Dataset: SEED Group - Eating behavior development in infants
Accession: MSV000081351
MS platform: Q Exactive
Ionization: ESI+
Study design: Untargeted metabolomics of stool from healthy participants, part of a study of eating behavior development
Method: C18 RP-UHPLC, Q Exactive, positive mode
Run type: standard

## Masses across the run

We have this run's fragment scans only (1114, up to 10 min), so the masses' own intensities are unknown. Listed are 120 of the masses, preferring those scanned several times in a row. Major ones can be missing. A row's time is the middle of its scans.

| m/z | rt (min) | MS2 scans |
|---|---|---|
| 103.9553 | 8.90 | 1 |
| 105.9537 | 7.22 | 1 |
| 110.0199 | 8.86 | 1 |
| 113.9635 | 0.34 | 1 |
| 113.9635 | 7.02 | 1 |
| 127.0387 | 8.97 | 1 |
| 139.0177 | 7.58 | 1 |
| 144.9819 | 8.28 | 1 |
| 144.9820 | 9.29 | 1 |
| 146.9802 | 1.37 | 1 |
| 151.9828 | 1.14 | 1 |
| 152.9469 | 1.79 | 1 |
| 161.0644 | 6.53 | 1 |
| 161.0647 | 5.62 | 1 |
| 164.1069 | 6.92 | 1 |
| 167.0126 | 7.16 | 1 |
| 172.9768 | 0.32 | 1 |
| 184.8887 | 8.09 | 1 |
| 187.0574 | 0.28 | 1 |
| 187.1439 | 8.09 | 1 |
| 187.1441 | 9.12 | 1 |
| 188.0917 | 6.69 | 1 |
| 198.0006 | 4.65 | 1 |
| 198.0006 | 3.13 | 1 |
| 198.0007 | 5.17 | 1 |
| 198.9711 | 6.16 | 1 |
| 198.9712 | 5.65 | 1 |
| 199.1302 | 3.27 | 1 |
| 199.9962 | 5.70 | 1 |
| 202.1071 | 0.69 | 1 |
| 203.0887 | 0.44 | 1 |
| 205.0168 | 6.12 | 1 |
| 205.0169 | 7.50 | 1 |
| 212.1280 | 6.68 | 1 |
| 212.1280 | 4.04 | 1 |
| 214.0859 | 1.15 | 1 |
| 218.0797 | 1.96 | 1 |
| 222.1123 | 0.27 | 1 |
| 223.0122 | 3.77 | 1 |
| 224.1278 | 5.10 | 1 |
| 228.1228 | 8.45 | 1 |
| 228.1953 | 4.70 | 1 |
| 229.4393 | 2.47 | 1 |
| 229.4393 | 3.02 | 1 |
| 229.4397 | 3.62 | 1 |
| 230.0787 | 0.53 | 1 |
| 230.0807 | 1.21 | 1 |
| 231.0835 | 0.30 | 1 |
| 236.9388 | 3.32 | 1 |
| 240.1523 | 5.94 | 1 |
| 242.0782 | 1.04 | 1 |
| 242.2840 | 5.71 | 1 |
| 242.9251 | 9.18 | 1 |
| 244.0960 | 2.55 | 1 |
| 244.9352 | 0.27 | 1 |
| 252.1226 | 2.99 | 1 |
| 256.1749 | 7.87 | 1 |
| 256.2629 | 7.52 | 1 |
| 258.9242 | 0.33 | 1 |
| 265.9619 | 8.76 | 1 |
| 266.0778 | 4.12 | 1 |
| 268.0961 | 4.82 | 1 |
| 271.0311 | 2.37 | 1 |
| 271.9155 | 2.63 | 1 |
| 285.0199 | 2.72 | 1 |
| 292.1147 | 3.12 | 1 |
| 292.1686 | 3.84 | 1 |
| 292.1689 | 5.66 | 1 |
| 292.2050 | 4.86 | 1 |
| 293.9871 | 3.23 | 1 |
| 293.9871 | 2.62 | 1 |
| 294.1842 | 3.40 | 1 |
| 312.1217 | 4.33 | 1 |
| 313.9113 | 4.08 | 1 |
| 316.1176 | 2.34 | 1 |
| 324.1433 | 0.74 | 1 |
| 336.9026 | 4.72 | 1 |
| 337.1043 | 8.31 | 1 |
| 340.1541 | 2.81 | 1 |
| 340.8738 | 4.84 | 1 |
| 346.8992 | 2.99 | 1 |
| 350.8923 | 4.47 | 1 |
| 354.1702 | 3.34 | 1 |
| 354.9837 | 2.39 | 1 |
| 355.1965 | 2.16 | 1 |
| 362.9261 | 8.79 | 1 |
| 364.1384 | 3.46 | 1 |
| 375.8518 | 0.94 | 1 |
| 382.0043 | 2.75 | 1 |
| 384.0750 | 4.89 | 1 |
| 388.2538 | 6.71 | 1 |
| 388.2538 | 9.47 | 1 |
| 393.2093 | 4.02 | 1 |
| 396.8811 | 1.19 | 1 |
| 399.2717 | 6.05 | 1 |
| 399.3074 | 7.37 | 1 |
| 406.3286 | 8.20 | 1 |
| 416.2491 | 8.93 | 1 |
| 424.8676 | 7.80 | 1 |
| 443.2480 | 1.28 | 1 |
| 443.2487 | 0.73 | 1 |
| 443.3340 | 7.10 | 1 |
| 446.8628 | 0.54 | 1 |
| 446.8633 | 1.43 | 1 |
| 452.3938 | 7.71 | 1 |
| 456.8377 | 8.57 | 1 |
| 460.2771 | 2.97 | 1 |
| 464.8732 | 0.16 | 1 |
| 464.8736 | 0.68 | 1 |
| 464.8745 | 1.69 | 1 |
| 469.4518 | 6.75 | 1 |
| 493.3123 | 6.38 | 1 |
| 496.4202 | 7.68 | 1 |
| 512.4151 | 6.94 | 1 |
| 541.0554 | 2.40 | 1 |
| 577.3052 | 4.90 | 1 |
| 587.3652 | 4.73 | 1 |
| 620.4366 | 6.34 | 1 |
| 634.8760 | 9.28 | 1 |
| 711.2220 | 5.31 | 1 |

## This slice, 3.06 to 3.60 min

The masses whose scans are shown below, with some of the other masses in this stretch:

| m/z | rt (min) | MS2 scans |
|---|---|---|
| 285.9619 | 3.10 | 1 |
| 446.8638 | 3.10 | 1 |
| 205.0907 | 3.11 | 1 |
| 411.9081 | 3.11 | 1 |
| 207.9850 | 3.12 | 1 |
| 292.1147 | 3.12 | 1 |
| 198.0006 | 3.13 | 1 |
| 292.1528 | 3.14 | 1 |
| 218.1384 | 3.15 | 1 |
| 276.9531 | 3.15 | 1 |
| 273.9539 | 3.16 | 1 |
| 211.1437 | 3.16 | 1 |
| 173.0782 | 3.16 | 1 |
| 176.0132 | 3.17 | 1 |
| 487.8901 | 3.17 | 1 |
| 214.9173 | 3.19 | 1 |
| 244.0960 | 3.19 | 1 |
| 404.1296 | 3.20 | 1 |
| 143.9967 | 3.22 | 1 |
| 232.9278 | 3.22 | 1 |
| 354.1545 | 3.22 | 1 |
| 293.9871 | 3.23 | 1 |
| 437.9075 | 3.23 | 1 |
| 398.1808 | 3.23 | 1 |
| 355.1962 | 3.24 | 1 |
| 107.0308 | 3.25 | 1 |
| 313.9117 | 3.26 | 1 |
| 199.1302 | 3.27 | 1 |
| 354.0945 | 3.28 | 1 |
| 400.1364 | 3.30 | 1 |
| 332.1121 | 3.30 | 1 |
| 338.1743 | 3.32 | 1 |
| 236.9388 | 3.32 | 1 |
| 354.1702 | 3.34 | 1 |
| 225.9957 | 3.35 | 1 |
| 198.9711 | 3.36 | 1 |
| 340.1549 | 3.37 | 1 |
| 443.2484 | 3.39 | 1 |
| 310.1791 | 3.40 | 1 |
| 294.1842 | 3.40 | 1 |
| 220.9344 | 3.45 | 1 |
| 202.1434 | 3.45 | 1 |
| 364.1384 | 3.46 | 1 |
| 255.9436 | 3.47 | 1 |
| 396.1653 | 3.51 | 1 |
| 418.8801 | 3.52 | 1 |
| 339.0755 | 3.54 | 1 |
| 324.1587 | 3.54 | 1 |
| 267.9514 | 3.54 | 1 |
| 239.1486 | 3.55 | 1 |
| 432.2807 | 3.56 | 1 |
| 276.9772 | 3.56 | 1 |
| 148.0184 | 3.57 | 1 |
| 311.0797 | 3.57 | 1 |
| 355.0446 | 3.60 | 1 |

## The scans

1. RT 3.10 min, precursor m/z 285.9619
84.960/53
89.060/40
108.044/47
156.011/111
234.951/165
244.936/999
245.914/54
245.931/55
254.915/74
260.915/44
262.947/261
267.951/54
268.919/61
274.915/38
Reads as inorganic or metal-containing ion. (p = 0.80)

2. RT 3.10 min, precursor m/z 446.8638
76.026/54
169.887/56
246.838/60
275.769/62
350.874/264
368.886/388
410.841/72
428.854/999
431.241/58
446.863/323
Reads as inorganic or metal-containing ion. (p = 0.80)

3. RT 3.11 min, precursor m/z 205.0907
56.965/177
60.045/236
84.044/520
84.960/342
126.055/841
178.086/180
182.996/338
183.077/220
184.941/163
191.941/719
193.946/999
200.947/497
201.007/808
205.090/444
Unassigned.

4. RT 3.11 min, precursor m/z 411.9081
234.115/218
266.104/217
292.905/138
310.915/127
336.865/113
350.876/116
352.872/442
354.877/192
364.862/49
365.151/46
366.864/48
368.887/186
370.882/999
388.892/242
Reads as inorganic or metal-containing ion. (p = 0.80)

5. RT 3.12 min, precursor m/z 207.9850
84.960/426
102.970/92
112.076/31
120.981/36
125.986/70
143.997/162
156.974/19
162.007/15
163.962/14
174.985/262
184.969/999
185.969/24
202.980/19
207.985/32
Reads as inorganic or metal-containing ion. (p = 0.80)

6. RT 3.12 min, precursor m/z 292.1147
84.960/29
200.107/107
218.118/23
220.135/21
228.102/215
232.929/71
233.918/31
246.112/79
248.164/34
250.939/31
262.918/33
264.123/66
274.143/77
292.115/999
Best ion formula, uncertain: C10H18N3O7+. Possibly formed in the source.

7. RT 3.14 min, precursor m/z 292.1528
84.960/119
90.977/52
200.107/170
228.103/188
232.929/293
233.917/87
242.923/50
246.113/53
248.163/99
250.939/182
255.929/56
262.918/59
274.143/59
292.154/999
Best ion formula, uncertain: C16H22NO4+. This scan alone may not settle the call.

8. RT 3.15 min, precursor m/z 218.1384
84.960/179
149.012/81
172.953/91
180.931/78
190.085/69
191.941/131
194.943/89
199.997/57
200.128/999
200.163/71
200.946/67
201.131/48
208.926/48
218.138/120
Best ion formula, uncertain: C10H20NO4+. (p = 0.86).
Peak assignments: m/z 200.128 C10H18NO3+ (H2O lost) | m/z 218.138 C10H20NO4+ (precursor)

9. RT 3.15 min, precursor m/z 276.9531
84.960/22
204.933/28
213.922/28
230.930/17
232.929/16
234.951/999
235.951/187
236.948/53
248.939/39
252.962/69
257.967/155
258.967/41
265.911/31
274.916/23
Reads as inorganic or metal-containing ion. (p = 0.80)

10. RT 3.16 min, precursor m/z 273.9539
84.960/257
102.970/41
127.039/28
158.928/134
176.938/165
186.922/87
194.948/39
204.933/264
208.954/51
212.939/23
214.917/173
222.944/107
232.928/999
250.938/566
Reads as inorganic or metal-containing ion. (p = 0.80)

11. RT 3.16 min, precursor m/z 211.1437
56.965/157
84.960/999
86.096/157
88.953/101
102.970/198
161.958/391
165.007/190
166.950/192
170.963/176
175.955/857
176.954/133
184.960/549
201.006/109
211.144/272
Best ion formula, uncertain: C11H19N2O2+. Another ion of the same compound would help confirm this. Much of the strong signal is not assigned to this ion.

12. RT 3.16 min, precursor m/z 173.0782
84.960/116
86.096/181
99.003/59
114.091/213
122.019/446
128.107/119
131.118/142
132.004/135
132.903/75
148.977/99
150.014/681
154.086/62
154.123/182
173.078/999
No annotation.

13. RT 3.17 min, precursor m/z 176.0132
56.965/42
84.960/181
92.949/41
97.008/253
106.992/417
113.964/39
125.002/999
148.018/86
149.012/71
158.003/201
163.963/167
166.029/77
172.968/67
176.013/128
Reads as calcium adduct ion (CaC6H6N3O+). (p = 0.83)

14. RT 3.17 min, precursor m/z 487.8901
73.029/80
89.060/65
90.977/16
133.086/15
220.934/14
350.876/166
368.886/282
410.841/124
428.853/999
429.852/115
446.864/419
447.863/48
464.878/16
Reads as inorganic or metal-containing ion. (p = 0.80)

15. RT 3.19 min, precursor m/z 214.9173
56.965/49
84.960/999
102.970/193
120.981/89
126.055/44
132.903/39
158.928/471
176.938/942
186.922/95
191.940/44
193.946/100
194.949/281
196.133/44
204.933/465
Reads as inorganic or metal-containing ion. (p = 0.80)

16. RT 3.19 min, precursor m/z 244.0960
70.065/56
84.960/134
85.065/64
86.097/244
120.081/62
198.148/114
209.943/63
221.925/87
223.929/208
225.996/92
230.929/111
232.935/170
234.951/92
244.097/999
Small ions: 120.081 C8H10N+, 86.097 C5H12N+, 85.065 C5H9O+, 70.065 C4H8N+. Possible markers: 120.081 (phenylalanine immonium), 86.097 (leucine or isoleucine immonium), 70.065 (proline immonium).

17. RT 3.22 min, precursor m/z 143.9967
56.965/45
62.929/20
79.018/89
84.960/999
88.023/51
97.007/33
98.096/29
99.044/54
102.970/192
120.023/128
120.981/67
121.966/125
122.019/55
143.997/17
Reads as inorganic or metal-containing ion. (p = 0.80)

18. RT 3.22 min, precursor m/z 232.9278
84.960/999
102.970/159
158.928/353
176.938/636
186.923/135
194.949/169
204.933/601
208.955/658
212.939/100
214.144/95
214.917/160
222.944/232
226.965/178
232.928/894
Reads as inorganic or metal-containing ion. (p = 0.80)

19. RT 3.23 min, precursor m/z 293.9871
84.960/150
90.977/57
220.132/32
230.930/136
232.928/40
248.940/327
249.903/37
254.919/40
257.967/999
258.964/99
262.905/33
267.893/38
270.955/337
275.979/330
Reads as inorganic or metal-containing ion. (p = 0.80)

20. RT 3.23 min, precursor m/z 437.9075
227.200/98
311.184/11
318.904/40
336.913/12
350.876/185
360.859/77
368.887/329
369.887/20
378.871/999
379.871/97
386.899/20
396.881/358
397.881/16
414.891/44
Reads as inorganic or metal-containing ion. (p = 0.80)

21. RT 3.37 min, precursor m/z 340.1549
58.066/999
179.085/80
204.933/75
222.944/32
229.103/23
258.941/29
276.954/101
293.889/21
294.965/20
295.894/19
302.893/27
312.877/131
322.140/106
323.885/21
C20H22NO4+; most likely C20H21NO4 as [M+H]+. No structure assigned. This scan alone may not settle the call. (p = 0.77).
Peak assignments: m/z 58.066 C3H8N+ | m/z 179.085 C14H11+
Candidates for C20H21NO4 [M+H]+, with the chance of each: 0.36 CN(C)CC(O)COc1ccc2c(=O)cc(-c3ccccc3)oc2c1 | 0.64 not listed

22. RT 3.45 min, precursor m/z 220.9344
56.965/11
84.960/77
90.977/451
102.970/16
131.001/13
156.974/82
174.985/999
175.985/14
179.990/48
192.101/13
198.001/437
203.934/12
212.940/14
Reads as inorganic or metal-containing ion. (p = 0.80)

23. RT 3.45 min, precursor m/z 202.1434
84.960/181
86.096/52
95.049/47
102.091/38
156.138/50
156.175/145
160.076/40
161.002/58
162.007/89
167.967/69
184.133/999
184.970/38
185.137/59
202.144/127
Best ion formula, uncertain: C10H20NO3+. (p = 0.88).
Peak assignments: m/z 86.096 C5H12N+ | m/z 95.049 C6H7O+ | m/z 156.138 C9H18NO+ (CH2O2 lost) | m/z 184.133 C10H18NO2+ (H2O lost) | m/z 202.144 C10H20NO3+ (precursor)

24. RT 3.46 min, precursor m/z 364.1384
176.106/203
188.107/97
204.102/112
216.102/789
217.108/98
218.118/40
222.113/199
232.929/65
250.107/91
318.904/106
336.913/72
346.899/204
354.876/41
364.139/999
Best ion formula, uncertain: C18H22NO7+. Another ion of the same compound would help confirm this. (p = 0.51).
Peak assignments: m/z 176.106 C11H14NO+ | m/z 188.107 C12H14NO+ | m/z 204.102 C12H14NO2+ | m/z 216.102 C13H14NO2+ | m/z 218.118 C13H16NO2+ | m/z 222.113 C12H16NO3+ | m/z 250.107 C13H16NO4+ | m/z 364.139 C18H22NO7+ (precursor)

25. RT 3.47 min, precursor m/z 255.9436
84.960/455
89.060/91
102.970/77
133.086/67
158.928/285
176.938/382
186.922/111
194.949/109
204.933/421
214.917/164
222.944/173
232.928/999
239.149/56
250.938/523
Reads as inorganic or metal-containing ion. (p = 0.80)

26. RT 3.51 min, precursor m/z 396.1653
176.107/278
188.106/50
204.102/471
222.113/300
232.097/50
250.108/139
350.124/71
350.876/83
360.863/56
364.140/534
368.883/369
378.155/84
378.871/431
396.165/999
Best ion formula, uncertain: C19H26NO8+. (p = 0.61).
Peak assignments: m/z 176.107 C11H14NO+ | m/z 188.106 C12H14NO+ | m/z 204.102 C12H14NO2+ | m/z 222.113 C12H16NO3+ | m/z 232.097 C13H14NO3+ | m/z 250.108 C13H16NO4+ | m/z 350.124 C17H20NO7+ (C2H6O lost) | m/z 364.140 C18H22NO7+ (CH4O lost) | m/z 378.155 C19H24NO7+ (H2O lost) | m/z 396.165 C19H26NO8+ (precursor)

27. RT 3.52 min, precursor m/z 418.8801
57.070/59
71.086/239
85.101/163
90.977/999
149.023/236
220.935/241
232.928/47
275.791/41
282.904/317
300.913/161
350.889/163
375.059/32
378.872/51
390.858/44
Reads as inorganic or metal-containing ion. (p = 0.80)

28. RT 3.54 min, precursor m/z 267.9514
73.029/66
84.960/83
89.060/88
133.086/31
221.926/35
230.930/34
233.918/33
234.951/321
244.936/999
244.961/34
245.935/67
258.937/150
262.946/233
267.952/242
Reads as inorganic or metal-containing ion. (p = 0.80)

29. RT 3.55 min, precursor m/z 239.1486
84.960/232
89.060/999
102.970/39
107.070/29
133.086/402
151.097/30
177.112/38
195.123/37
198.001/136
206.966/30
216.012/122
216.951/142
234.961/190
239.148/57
[M+H]+ of C10H22O6, probably pentaethylene glycol, OCCOCCOCCOCCOCCO. (p = 0.87).
Peak assignments: m/z 89.060 C4H9O2+ from *CCOCCO | m/z 133.086 C6H13O3+ from *CCOCCOCCO | m/z 239.148 C10H23O6+ (precursor)
Candidates for C10H22O6 [M+H]+, with the chance of each: 0.87 pentaethylene glycol, OCCOCCOCCOCCOCCO | 0.13 not listed

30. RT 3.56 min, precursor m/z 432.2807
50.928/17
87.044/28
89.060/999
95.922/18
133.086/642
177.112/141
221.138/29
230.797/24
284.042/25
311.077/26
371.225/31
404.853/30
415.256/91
[M+NH4]+ of C18H38O10, probably Nonaethylene glycol, OCCOCCOCCOCCOCCOCCOCCOCCOCCO. (p = 0.88).
Peak assignments: m/z 89.060 C4H9O2+ from *CCOCCO | m/z 133.086 C6H13O3+ from *CCOCCOCCO | m/z 177.112 C8H17O4+ from *CCOCCOCCOCCO
Candidates for C18H38O10 [M+NH4]+, with the chance of each: 0.88 Nonaethylene glycol, OCCOCCOCCOCCOCCOCCOCCOCCOCCO | 0.12 not listed

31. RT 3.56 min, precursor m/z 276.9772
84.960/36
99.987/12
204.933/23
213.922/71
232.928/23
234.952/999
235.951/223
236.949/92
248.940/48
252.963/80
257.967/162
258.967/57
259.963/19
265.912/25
Reads as inorganic or metal-containing ion. (p = 0.80)

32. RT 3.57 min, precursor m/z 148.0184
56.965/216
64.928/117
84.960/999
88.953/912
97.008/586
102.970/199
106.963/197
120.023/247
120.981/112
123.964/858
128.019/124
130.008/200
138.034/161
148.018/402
Neutral losses: H2O to 130.008, CO to 120.023.

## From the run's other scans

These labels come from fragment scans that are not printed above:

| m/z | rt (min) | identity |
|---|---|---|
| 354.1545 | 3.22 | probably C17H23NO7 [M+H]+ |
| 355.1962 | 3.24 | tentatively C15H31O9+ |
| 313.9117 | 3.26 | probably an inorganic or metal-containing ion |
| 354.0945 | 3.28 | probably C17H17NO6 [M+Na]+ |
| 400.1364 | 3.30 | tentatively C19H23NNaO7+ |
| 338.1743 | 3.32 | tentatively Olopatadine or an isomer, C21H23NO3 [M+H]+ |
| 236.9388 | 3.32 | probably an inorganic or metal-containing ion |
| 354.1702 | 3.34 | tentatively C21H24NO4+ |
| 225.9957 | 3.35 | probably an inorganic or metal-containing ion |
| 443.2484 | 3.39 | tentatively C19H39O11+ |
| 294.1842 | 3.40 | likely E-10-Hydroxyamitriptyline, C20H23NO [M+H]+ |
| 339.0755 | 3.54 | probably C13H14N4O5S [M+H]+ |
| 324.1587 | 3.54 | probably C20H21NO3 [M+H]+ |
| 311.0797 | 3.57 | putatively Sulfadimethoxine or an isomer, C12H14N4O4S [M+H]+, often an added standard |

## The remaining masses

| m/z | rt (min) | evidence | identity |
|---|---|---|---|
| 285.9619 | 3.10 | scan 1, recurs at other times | probably an inorganic or metal-containing ion (perhaps background, or a peak's tail) |
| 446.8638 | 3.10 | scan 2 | probably an inorganic or metal-containing ion |
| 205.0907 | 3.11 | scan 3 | unknown |
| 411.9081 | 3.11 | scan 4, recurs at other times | probably an inorganic or metal-containing ion (perhaps background, or a peak's tail) |
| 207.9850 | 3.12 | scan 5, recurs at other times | probably an inorganic or metal-containing ion (perhaps background, or a peak's tail) |
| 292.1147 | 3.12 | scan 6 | tentatively C10H18N3O7+ |
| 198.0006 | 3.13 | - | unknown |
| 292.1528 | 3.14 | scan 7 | tentatively C16H22NO4+ |
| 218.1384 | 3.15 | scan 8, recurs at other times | tentatively C10H20NO4+ (perhaps background, or a peak's tail) |
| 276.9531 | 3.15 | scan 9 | probably an inorganic or metal-containing ion |
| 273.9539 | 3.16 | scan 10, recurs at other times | probably an inorganic or metal-containing ion (perhaps background, or a peak's tail) |
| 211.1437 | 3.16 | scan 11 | tentatively C11H19N2O2+ (the spectrum may be mixed) |
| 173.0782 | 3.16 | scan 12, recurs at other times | unknown (perhaps background, or a peak's tail) |
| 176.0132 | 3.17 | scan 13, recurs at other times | probably a calcium adduct ion (perhaps background, or a peak's tail) |
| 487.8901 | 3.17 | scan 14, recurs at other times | probably an inorganic or metal-containing ion (perhaps background, or a peak's tail) |
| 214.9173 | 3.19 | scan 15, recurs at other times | probably an inorganic or metal-containing ion (perhaps background, or a peak's tail) |
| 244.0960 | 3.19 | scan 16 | unknown |
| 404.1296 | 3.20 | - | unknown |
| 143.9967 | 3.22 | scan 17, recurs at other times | probably an inorganic or metal-containing ion (perhaps background, or a peak's tail) |
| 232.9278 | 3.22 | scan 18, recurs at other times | probably an inorganic or metal-containing ion (perhaps background, or a peak's tail) |
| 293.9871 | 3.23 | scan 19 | probably an inorganic or metal-containing ion |
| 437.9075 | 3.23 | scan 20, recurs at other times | probably an inorganic or metal-containing ion (perhaps background, or a peak's tail) |
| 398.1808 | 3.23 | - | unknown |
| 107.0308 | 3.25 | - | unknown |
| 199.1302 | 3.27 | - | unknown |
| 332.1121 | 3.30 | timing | probably [M+H]+ of the molecule that gives 354.0945 (C17H17NO6) |
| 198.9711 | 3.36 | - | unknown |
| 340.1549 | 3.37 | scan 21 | probably C20H21NO4 [M+H]+ |
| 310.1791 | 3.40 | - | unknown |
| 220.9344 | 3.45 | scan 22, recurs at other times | probably an inorganic or metal-containing ion (perhaps background, or a peak's tail) |
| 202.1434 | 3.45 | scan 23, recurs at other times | tentatively C10H20NO3+ (perhaps background, or a peak's tail) |
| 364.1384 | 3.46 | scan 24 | tentatively C18H22NO7+ |
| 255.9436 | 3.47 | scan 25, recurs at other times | probably an inorganic or metal-containing ion (perhaps background, or a peak's tail) |
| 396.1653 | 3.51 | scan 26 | tentatively C19H26NO8+ |
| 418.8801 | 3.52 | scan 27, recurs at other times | probably an inorganic or metal-containing ion (perhaps background, or a peak's tail) |
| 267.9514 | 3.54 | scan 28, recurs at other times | probably an inorganic or metal-containing ion (perhaps background, or a peak's tail) |
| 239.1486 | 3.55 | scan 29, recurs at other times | likely pentaethylene glycol, C10H22O6 [M+H]+, usually a lab contaminant (perhaps background, or a peak's tail) |
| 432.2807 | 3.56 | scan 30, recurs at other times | likely Nonaethylene glycol, C18H38O10 [M+NH4]+, usually a lab contaminant (perhaps background, or a peak's tail) |
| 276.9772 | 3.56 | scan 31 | probably an inorganic or metal-containing ion |
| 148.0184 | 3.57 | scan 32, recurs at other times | unknown (perhaps background, or a peak's tail) |
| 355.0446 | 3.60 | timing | probably [M+2Na-H]+ of the molecule that gives 311.0797 (putatively Sulfadimethoxine or an isomer), often an added standard |

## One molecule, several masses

- At 3.28 min, 2 masses probably come from one molecule, C17H17NO6: 354.0945 [M+Na]+ and 332.1121 [M+H]+.
- At 3.57 min, 2 masses probably come from one molecule, putatively Sulfadimethoxine or an isomer (C12H14N4O4S), often an added standard: 311.0797 [M+H]+ and 355.0446 [M+2Na-H]+.